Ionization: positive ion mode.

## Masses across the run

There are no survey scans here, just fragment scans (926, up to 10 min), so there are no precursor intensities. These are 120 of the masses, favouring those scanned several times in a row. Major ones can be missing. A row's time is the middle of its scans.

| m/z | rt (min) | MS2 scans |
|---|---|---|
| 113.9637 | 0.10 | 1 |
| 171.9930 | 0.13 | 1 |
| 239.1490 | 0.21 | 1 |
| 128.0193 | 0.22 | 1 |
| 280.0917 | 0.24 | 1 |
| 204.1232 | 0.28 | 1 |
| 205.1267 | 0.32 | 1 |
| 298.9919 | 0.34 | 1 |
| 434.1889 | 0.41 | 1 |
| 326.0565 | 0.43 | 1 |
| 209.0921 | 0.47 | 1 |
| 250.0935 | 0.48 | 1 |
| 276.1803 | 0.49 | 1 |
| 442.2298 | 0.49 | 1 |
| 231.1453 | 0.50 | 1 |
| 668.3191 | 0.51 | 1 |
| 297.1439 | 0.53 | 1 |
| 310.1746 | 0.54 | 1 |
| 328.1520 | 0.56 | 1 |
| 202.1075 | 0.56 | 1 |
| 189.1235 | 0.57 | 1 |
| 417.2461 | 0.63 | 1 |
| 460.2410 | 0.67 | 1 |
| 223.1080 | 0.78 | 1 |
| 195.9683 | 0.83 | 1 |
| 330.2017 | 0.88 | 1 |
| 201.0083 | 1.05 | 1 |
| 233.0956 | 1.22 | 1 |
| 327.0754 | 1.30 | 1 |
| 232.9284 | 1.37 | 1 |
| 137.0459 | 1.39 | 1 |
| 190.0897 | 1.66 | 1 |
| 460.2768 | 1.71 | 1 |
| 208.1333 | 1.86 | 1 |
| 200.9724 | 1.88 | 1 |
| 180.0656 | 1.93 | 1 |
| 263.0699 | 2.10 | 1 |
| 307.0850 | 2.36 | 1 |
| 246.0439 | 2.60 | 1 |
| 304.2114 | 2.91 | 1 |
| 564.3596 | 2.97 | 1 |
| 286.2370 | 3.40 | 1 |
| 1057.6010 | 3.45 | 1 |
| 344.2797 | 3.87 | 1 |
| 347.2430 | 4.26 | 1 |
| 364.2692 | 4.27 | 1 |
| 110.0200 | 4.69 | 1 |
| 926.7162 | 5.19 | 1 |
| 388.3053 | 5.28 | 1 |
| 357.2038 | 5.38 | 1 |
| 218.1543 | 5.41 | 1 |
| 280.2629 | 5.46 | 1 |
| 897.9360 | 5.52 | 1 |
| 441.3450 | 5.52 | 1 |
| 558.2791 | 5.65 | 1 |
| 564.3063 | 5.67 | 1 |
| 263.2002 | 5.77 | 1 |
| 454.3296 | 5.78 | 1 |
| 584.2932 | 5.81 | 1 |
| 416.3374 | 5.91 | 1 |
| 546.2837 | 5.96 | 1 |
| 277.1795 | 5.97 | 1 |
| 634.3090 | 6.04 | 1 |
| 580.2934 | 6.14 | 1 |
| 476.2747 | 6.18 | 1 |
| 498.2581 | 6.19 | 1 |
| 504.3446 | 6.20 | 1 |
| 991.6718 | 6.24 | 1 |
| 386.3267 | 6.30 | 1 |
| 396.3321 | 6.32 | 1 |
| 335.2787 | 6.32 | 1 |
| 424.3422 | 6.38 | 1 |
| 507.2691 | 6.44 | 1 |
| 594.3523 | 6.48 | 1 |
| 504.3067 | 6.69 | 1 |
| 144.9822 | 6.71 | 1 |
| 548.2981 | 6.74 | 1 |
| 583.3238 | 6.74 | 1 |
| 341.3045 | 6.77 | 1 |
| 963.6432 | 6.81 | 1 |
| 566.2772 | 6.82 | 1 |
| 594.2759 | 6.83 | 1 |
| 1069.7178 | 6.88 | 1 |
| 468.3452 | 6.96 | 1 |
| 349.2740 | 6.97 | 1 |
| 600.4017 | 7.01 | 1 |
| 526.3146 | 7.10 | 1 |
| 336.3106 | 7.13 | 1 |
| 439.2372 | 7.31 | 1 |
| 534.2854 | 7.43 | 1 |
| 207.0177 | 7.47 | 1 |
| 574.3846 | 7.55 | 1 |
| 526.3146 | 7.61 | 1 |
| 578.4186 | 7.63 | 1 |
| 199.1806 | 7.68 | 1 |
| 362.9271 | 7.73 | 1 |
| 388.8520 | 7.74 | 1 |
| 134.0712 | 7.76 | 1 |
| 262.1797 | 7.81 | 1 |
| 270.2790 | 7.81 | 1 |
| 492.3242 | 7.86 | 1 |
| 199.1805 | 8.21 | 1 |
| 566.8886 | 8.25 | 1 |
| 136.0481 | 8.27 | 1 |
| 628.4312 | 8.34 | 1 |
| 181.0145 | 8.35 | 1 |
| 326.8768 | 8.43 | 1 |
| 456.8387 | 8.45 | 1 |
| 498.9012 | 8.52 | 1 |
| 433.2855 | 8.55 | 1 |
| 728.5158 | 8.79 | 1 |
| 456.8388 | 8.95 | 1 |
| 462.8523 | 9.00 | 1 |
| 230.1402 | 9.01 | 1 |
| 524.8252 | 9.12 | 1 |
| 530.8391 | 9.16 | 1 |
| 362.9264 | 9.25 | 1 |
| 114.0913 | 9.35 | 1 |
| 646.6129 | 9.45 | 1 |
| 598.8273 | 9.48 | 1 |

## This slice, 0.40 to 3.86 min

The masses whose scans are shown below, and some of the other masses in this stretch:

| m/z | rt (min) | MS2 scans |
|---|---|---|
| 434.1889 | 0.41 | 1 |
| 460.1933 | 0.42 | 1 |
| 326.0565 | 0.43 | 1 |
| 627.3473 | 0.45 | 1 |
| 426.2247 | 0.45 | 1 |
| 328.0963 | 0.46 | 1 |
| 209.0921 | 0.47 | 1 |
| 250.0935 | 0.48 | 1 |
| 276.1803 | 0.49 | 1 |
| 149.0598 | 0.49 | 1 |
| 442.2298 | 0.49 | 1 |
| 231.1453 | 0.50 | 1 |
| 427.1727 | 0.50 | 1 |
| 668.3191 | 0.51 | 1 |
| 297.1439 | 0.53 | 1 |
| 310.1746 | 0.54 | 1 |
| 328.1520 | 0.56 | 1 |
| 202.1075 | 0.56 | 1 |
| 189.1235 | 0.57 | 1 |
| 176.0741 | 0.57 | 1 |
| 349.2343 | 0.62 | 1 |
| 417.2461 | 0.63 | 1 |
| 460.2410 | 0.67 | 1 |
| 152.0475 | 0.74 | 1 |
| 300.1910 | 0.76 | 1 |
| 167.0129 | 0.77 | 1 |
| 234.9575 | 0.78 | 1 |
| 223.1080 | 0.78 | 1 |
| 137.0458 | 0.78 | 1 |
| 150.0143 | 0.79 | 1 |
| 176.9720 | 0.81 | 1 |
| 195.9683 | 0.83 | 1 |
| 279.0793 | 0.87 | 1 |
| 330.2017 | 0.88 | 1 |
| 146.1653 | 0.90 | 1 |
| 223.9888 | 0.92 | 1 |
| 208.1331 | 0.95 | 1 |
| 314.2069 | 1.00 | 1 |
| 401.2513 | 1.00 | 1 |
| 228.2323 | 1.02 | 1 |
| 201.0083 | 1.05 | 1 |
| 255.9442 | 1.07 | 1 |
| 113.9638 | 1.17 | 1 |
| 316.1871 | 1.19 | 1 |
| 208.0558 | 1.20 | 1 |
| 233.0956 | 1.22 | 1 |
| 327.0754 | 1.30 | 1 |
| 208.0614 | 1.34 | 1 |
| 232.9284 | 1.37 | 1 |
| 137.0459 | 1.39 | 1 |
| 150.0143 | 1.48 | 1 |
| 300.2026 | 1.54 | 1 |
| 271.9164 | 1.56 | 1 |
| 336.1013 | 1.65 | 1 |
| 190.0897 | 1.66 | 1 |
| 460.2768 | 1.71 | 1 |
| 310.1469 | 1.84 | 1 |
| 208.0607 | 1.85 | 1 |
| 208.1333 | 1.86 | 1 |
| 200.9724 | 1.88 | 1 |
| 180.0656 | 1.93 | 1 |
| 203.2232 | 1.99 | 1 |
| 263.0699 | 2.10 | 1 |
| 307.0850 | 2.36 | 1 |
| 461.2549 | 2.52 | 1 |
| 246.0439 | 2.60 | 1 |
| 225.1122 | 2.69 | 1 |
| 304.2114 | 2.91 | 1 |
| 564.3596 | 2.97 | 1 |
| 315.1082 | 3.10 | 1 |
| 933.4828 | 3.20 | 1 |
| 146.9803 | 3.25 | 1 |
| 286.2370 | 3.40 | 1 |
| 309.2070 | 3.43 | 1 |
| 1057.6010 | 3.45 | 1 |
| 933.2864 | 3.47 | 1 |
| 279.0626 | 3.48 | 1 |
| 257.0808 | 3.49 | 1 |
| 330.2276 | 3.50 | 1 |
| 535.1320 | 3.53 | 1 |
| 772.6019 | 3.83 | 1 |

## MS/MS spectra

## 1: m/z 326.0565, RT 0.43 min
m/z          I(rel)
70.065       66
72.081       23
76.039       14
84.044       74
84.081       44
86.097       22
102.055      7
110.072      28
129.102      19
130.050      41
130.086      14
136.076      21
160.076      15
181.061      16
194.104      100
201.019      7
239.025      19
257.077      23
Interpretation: Fragments with one fitting formula: 110.072 C5H8N3+, 102.055 C4H8NO2+, 86.097 C5H12N+, 84.081 C5H10N+, 84.044 C4H6NO+, 76.039 C2H6NO2+, 72.081 C4H10N+, 70.065 C4H8N+. Possible markers: 110.072 (histidine immonium), 86.097 (leucine or isoleucine immonium), 84.081 (lysine or pipecolate immonium). Formula: undetermined. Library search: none.

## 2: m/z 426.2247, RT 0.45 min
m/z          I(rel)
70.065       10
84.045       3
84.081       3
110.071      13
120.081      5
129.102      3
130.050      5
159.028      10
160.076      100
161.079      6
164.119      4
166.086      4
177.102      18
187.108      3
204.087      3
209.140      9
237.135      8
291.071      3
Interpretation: Fragments with one fitting formula: 130.050 C5H8NO3+, 120.081 C8H10N+, 110.071 C5H8N3+, 70.065 C4H8N+. Formula: undetermined. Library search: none.

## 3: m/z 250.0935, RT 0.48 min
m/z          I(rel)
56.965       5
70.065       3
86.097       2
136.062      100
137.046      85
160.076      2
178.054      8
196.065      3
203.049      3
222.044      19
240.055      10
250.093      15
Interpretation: C10H12N5O3+; most likely C10H11N5O3 as [M+H]+. No structure assigned.
Peak formulas, by exact mass: 250.093 C10H12N5O3+ precursor | 137.046 C5H5N4O+ | 136.062 C5H6N5+
Possible structures for C10H11N5O3 [M+H]+ (probability): Nc1ncnc2c1ncn2C1OC(CO)C2OC21 (0.11) | Nc1ncnc2c1ncn2C1C=C(O)C(CO)O1 (in silico) (0.07) | Nc1ncnc2c1ncn2C1OC(CO)=CC1O (0.06) | 2-(6-aminopurin-9-yl)-5-methylideneoxolane-3,4-diol, C=C1OC(n2cnc3c(N)ncnc32)C(O)C1O (0.03) | other (0.73)

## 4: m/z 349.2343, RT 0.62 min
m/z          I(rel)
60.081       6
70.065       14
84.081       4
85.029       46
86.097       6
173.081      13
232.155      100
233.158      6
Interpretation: Fragments with one fitting formula: 173.081 C8H13O4+, 86.097 C5H12N+, 85.029 C4H5O2+, 70.065 C4H8N+, 60.081 C3H10N+. Possible markers: 85.029 (the acylcarnitine marker). Candidate ion formulas, none certain: C16H33N2O6+ 0.18. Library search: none.

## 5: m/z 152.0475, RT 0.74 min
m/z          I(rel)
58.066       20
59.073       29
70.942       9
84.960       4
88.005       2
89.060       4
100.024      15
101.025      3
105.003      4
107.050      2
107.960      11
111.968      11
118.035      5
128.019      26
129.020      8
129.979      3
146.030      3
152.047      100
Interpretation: Ion formula probably C6H11KNO+. This ion alone may not settle the call.

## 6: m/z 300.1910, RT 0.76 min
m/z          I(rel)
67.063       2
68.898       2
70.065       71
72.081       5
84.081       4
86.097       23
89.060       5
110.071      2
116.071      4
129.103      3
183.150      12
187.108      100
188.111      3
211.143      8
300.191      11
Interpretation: C14H26N3O4+; most likely C14H25N3O4 as [M+H]+. No structure assigned. Likely class: Carboxylic acids and derivatives.
Peak formulas, by exact mass: 300.191 C14H26N3O4+ precursor | 187.108 C8H15N2O3+ | 183.150 C10H19N2O+ | 116.071 C5H10NO2+ | 86.097 C5H12N+ | 72.081 C4H10N+ | 70.065 C4H8N+
Possible structures for C14H25N3O4 [M+H]+ (probability): Ile-Pro-Ala, CCC(C)C(N)C(=O)N1CCCC1C(=O)NC(C)C(=O)O (0.16) | Leu-Pro-Ala, CC(C)CC(N)C(=O)N1CCCC1C(=O)NC(C)C(=O)O (0.11) | other (0.73)

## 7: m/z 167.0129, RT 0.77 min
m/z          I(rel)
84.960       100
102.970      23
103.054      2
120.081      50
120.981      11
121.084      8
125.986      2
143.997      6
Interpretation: Likely calcium adduct ion: CaC5H7N2O2+.

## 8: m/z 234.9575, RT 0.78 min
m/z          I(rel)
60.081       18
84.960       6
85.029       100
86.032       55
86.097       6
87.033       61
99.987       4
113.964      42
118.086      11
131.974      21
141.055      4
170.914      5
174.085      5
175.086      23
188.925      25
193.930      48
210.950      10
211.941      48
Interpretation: Reads as inorganic or metal-containing ion. A better scan would help confirm this.

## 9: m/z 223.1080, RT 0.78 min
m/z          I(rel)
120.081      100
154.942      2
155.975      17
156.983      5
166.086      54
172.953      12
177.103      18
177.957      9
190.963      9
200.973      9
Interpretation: Likely Glycyl-phenylalanine, NCC(=O)NC(Cc1ccccc1)C(=O)O or a close isomer (C11H14N2O3, [M+H]+). Likely class: Carboxylic acids and derivatives.
Peak formulas, by exact mass: 177.103 C10H13N2O+ | 166.086 C9H12NO2+ | 120.081 C8H10N+

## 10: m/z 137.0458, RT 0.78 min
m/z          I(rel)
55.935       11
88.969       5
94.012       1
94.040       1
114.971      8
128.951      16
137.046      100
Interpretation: Ion formula probably C5H5N4O+. A better scan would help confirm this.

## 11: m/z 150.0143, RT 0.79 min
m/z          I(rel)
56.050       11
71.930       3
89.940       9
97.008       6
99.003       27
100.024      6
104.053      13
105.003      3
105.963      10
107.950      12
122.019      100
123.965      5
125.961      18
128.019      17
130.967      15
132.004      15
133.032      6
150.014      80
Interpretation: Neutral losses: H2O to 132.004, CO to 122.019. Formula: undetermined. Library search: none.

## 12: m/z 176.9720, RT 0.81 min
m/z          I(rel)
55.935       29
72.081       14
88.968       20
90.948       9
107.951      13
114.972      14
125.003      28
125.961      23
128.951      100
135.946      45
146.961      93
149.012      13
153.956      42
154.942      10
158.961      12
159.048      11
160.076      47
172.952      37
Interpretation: Reads as inorganic or metal-containing ion.

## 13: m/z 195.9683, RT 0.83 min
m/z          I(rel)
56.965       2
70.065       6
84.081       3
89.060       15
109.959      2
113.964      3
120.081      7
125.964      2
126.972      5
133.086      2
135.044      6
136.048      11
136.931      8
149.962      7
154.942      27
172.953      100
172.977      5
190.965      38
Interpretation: Reads as inorganic or metal-containing ion.

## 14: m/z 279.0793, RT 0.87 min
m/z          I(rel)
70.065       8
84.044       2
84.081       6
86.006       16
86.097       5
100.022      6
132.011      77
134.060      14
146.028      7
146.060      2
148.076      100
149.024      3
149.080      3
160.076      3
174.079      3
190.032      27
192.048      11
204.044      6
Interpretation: Tentatively O=C(O)C1CSC(Cc2c[nH]c3ccc(O)cc23)N1 (C13H14N2O3S, [M+H]+). Likely class: Carboxylic acids and derivatives.
Peak formulas, by exact mass: 192.048 C10H10NOS+ | 190.032 C10H8NOS+ | 148.076 C9H10NO+ | 146.028 C5H8NO2S+ | 134.060 C8H8NO+ | 132.011 C4H6NO2S+ | 100.022 C4H6NS+ | 86.006 C3H4NS+ | 84.081 C5H10N+ | 70.065 C4H8N+
Possible structures for C13H14N2O3S [M+H]+ (probability): O=C(O)C1CSC(Cc2c[nH]c3ccc(O)cc23)N1 (0.70) | other (0.30)

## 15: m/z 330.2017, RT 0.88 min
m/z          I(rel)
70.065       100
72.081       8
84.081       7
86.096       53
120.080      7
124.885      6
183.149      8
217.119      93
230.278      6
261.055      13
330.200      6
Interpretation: Tentatively Ile-Pro-Thr, CCC(C)C(N)C(=O)N1CCCC1C(=O)NC(C(=O)O)C(C)O or a related isomer (C15H27N3O5, [M+H]+). Likely class: Carboxylic acids and derivatives.
Peak formulas, by exact mass: 330.200 C15H28N3O5+ precursor | 217.119 C9H17N2O4+ | 183.149 C10H19N2O+ | 120.080 C8H10N+ | 86.096 C5H12N+ | 84.081 C5H10N+ | 72.081 C4H10N+ | 70.065 C4H8N+

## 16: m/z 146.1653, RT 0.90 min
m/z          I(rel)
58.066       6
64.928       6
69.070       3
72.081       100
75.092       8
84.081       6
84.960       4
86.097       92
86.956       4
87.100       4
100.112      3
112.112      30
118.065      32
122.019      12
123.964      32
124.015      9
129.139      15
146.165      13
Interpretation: Likely spermidine, NCCCCNCCCN (C7H19N3, [M+H]+). Likely class: Organonitrogen compounds.
Peak formulas, by exact mass: 146.165 C7H20N3+ precursor | 129.139 C7H17N2+ | 86.097 C5H12N+ | 75.092 C3H11N2+ | 72.081 C4H10N+ (piece *CCCCN) | 58.066 C3H8N+
Possible structures for C7H19N3 [M+H]+ (probability): spermidine, NCCCCNCCCN (0.77) | other (0.23)

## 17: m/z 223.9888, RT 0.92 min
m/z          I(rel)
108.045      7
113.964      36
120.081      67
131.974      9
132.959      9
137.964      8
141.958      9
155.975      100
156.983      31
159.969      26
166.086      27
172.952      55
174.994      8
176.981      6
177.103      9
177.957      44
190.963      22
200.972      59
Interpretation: Reads as inorganic or metal-containing ion.

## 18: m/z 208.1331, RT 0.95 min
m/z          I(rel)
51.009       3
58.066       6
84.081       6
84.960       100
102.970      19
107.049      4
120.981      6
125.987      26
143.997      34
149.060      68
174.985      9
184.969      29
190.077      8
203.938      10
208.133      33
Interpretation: Ion formula probably C12H18NO2+. Some main peaks are unassigned, so the spectrum may be mixed.

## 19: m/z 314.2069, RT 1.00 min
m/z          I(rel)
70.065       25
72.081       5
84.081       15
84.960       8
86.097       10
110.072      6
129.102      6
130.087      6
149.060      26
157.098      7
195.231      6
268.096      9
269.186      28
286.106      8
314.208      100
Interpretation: C15H28N3O4+; most likely C15H27N3O4 as [M+H]+. No structure assigned. A better scan would help confirm this.
Peak formulas, by exact mass: 314.208 C15H28N3O4+ precursor | 269.186 C14H25N2O3+ | 149.060 C9H9O2+ | 130.087 C6H12NO2+ | 129.102 C6H13N2O+ | 110.072 C5H8N3+ | 86.097 C5H12N+ | 84.081 C5H10N+ | 72.081 C4H10N+ | 70.065 C4H8N+

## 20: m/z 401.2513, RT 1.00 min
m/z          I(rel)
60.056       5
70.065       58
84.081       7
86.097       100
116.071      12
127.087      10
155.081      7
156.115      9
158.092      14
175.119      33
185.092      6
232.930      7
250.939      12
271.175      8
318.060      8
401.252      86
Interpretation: Ion formula probably C17H33N6O5+.
Peak formulas, by exact mass: 401.252 C17H33N6O5+ precursor | 185.092 C8H13N2O3+ | 175.119 C6H15N4O2+ | 158.092 C6H12N3O2+ | 155.081 C7H11N2O2+ | 127.087 C6H11N2O+ | 116.071 C5H10NO2+ | 86.097 C5H12N+ | 84.081 C5H10N+ | 70.065 C4H8N+

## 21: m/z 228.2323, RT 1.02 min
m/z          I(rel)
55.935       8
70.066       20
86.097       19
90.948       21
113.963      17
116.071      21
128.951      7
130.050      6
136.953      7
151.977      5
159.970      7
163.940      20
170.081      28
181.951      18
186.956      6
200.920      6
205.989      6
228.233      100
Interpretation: Ion formula probably C14H30NO+. A better scan would help confirm this.

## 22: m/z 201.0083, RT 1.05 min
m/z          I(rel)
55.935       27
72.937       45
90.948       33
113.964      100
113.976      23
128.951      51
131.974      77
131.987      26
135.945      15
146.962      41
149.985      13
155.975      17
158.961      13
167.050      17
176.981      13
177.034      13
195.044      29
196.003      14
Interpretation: Reads as inorganic or metal-containing ion.

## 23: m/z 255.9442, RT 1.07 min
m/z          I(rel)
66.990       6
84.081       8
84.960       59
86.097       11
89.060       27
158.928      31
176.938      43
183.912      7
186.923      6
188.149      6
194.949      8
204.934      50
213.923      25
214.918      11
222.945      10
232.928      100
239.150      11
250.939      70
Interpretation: Reads as inorganic or metal-containing ion.

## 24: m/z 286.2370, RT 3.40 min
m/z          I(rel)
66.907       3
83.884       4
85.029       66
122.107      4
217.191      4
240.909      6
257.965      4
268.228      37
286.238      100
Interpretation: C16H32NO3+; most likely C16H31NO3 as [M+H]+. No structure assigned. A better scan would help confirm this.
Peak formulas, by exact mass: 286.238 C16H32NO3+ precursor | 268.228 C16H30NO2+ | 85.029 C4H5O2+
Possible structures for C16H31NO3 [M+H]+ (probability): CC1NC(CCCCCCCCCC(=O)O)CCC1O (in silico) (0.12) | other (0.88)

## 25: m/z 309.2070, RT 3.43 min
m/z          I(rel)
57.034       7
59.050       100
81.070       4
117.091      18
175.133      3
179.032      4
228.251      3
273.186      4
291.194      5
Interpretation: Ion formula probably C18H29O4+.
Peak formulas, by exact mass: 117.091 C6H13O2+ | 81.070 C6H9+ | 59.050 C3H7O+ | 57.034 C3H5O+

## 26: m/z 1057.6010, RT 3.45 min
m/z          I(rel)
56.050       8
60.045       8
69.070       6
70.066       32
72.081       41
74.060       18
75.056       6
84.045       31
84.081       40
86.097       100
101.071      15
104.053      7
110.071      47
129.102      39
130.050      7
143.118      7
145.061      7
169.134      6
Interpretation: Fragments with one fitting formula: 169.134 C9H17N2O+, 145.061 C5H9N2O3+, 143.118 C7H15N2O+, 130.050 C5H8NO3+, 129.102 C6H13N2O+, 110.071 C5H8N3+, 101.071 C4H9N2O+, 86.097 C5H12N+, 84.081 C5H10N+, 84.045 C4H6NO+, 75.056 C2H7N2O+, 74.060 C3H8NO+, 72.081 C4H10N+, 70.066 C4H8N+, 69.070 C5H9+, 60.045 C2H6NO+, 56.050 C3H6N+. Possible markers: 110.071 (histidine immonium), 86.097 (leucine or isoleucine immonium), 84.081 (lysine or pipecolate immonium). Formula: undetermined. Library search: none.

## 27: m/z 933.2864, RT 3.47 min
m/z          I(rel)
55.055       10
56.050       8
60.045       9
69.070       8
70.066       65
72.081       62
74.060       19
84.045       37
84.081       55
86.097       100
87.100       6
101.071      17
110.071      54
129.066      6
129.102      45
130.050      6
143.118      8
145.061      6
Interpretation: Fragments with one fitting formula: 145.061 C5H9N2O3+, 143.118 C7H15N2O+, 130.050 C5H8NO3+, 129.102 C6H13N2O+, 129.066 C5H9N2O2+, 110.071 C5H8N3+, 101.071 C4H9N2O+, 86.097 C5H12N+, 84.081 C5H10N+, 84.045 C4H6NO+, 74.060 C3H8NO+, 72.081 C4H10N+, 70.066 C4H8N+, 69.070 C5H9+, 60.045 C2H6NO+, 56.050 C3H6N+, 55.055 C4H7+. Possible markers: 110.071 (histidine immonium), 86.097 (leucine or isoleucine immonium), 84.081 (lysine or pipecolate immonium). Formula: undetermined. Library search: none.

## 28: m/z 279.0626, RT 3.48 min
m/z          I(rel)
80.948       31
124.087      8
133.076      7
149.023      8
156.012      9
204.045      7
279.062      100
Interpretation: Ion formula C15H12NaO4+; adduct and structure open. This ion alone may not settle the call.

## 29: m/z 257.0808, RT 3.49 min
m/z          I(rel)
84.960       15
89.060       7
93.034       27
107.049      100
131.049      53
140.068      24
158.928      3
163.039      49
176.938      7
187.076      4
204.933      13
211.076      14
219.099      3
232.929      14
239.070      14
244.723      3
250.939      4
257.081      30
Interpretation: C15H13O4+; most likely C15H12O4 as [M+H]+. No structure assigned.
Peak formulas, by exact mass: 257.081 C15H13O4+ precursor | 239.070 C15H11O3+ | 211.076 C14H11O2+ | 187.076 C12H11O2+ | 163.039 C9H7O3+ | 131.049 C9H7O+ | 107.049 C7H7O+ | 93.034 C6H5O+
Possible structures for C15H12O4 [M+H]+ (probability): 2-(4-hydroxyphenyl)-2H-chromene-5,7-diol, Oc1ccc(C2C=Cc3c(O)cc(O)cc3O2)cc1 (in silico) (0.06) | 3-(4-hydroxyphenyl)-4H-chromene-5,7-diol, Oc1ccc(C2=COc3cc(O)cc(O)c3C2)cc1 (0.04) | other (0.90)

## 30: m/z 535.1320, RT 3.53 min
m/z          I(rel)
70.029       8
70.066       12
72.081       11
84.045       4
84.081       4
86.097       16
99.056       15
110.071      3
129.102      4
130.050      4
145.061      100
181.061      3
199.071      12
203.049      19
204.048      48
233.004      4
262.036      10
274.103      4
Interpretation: Fragments with one fitting formula: 145.061 C5H9N2O3+, 99.056 C4H7N2O+, 86.097 C5H12N+, 72.081 C4H10N+, 70.066 C4H8N+, 70.029 C3H4NO+. Possible markers: 86.097 (leucine or isoleucine immonium). Formula: undetermined. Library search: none.

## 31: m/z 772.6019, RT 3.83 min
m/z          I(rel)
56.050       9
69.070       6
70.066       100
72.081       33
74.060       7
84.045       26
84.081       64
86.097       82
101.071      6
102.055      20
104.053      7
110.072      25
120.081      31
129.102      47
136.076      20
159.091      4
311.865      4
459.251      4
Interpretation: Fragments with one fitting formula: 136.076 C8H10NO+, 129.102 C6H13N2O+, 120.081 C8H10N+, 110.072 C5H8N3+, 102.055 C4H8NO2+, 101.071 C4H9N2O+, 86.097 C5H12N+, 84.081 C5H10N+, 84.045 C4H6NO+, 74.060 C3H8NO+, 72.081 C4H10N+, 70.066 C4H8N+, 69.070 C5H9+, 56.050 C3H6N+. Possible markers: 136.076 (tyrosine immonium), 120.081 (phenylalanine immonium), 110.072 (histidine immonium). Formula: undetermined. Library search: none.

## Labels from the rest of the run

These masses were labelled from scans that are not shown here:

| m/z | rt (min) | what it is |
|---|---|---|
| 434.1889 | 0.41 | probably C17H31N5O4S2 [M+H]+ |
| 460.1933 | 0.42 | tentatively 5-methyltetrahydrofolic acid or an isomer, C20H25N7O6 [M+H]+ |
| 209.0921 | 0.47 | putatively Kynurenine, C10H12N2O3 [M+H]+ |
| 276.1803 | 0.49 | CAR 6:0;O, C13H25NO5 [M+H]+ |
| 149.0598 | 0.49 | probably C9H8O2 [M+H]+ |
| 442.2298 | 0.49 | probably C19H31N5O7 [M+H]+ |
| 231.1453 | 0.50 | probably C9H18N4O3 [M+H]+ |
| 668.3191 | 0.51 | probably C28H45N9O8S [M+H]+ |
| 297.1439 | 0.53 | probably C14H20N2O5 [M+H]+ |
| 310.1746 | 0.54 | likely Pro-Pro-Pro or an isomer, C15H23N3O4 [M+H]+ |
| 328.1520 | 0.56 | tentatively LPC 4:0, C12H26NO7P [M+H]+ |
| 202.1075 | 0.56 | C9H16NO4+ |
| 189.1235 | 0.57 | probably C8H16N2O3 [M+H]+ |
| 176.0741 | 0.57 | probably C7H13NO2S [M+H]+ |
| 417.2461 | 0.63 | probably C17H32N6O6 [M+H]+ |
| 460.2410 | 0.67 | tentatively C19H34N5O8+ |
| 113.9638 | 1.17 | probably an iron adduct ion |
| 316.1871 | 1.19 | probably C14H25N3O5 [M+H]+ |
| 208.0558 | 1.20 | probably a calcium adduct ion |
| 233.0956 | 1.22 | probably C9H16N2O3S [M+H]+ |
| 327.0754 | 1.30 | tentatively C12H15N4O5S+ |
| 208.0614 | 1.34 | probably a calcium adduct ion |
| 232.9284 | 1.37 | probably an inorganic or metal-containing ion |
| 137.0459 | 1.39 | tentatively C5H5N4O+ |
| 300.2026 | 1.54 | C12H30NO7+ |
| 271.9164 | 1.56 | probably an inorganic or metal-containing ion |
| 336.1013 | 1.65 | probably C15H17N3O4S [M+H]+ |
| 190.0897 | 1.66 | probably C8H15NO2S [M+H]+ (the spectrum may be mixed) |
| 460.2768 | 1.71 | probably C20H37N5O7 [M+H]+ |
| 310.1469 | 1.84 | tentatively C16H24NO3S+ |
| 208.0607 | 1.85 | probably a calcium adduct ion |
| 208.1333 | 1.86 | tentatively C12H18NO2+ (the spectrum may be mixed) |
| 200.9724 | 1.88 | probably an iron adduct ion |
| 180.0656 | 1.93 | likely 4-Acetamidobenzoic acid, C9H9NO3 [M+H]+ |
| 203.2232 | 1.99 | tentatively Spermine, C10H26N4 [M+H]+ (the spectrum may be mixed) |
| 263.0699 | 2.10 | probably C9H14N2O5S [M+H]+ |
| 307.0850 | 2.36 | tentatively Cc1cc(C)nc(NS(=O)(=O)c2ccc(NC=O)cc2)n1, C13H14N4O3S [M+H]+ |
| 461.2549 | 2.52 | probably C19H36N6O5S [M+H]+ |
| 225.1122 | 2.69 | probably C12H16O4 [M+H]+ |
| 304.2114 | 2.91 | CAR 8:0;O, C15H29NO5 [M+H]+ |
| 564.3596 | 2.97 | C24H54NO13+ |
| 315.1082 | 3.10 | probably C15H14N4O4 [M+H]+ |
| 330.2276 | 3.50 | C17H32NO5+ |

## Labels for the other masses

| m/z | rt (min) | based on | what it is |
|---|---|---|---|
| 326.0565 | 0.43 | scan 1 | unknown |
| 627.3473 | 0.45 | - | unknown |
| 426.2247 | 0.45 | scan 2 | unknown |
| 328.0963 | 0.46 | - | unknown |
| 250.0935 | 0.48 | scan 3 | probably C10H11N5O3 [M+H]+ |
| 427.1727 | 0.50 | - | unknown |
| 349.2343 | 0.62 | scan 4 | unknown |
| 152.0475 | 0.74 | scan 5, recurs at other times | tentatively C6H11KNO+ (perhaps background, or a peak's tail) |
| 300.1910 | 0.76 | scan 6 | probably C14H25N3O4 [M+H]+ |
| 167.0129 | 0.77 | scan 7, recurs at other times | probably a calcium adduct ion (perhaps background, or a peak's tail) |
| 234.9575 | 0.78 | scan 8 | probably an inorganic or metal-containing ion |
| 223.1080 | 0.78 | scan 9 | likely Glycyl-phenylalanine or an isomer, C11H14N2O3 [M+H]+ |
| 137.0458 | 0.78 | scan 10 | tentatively C5H5N4O+ |
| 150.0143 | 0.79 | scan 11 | unknown |
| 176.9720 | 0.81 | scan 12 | probably an inorganic or metal-containing ion |
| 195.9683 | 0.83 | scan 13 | probably an inorganic or metal-containing ion |
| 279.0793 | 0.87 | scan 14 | tentatively O=C(O)C1CSC(Cc2c[nH]c3ccc(O)cc23)N1, C13H14N2O3S [M+H]+ |
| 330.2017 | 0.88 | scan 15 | tentatively Ile-Pro-Thr or an isomer, C15H27N3O5 [M+H]+ |
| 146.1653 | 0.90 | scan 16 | likely spermidine, C7H19N3 [M+H]+ |
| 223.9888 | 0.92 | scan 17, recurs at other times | probably an inorganic or metal-containing ion (perhaps background, or a peak's tail) |
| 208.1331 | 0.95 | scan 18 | tentatively C12H18NO2+ (the spectrum may be mixed) |
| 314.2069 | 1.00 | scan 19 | probably C15H27N3O4 [M+H]+ |
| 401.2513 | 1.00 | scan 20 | tentatively C17H33N6O5+ |
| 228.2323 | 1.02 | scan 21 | tentatively C14H30NO+ |
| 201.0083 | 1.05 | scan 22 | probably an inorganic or metal-containing ion |
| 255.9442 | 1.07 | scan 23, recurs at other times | probably an inorganic or metal-containing ion (perhaps background, or a peak's tail) |
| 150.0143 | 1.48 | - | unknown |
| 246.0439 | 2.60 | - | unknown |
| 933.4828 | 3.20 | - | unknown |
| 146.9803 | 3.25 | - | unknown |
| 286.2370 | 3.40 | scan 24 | probably C16H31NO3 [M+H]+ |
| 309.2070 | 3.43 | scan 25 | tentatively C18H29O4+ |
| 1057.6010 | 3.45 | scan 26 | unknown |
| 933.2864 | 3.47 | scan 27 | unknown |
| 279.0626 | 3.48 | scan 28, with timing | probably [M+Na]+ of the molecule that gives 257.0808 (C15H12O4) |
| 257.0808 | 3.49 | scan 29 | probably C15H12O4 [M+H]+ |
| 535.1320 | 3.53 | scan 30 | unknown |
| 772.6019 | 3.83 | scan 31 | unknown |

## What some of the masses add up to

- At 3.49 min, 2 masses probably come from one molecule, C15H12O4: 257.0808 [M+H]+ and 279.0626 [M+Na]+.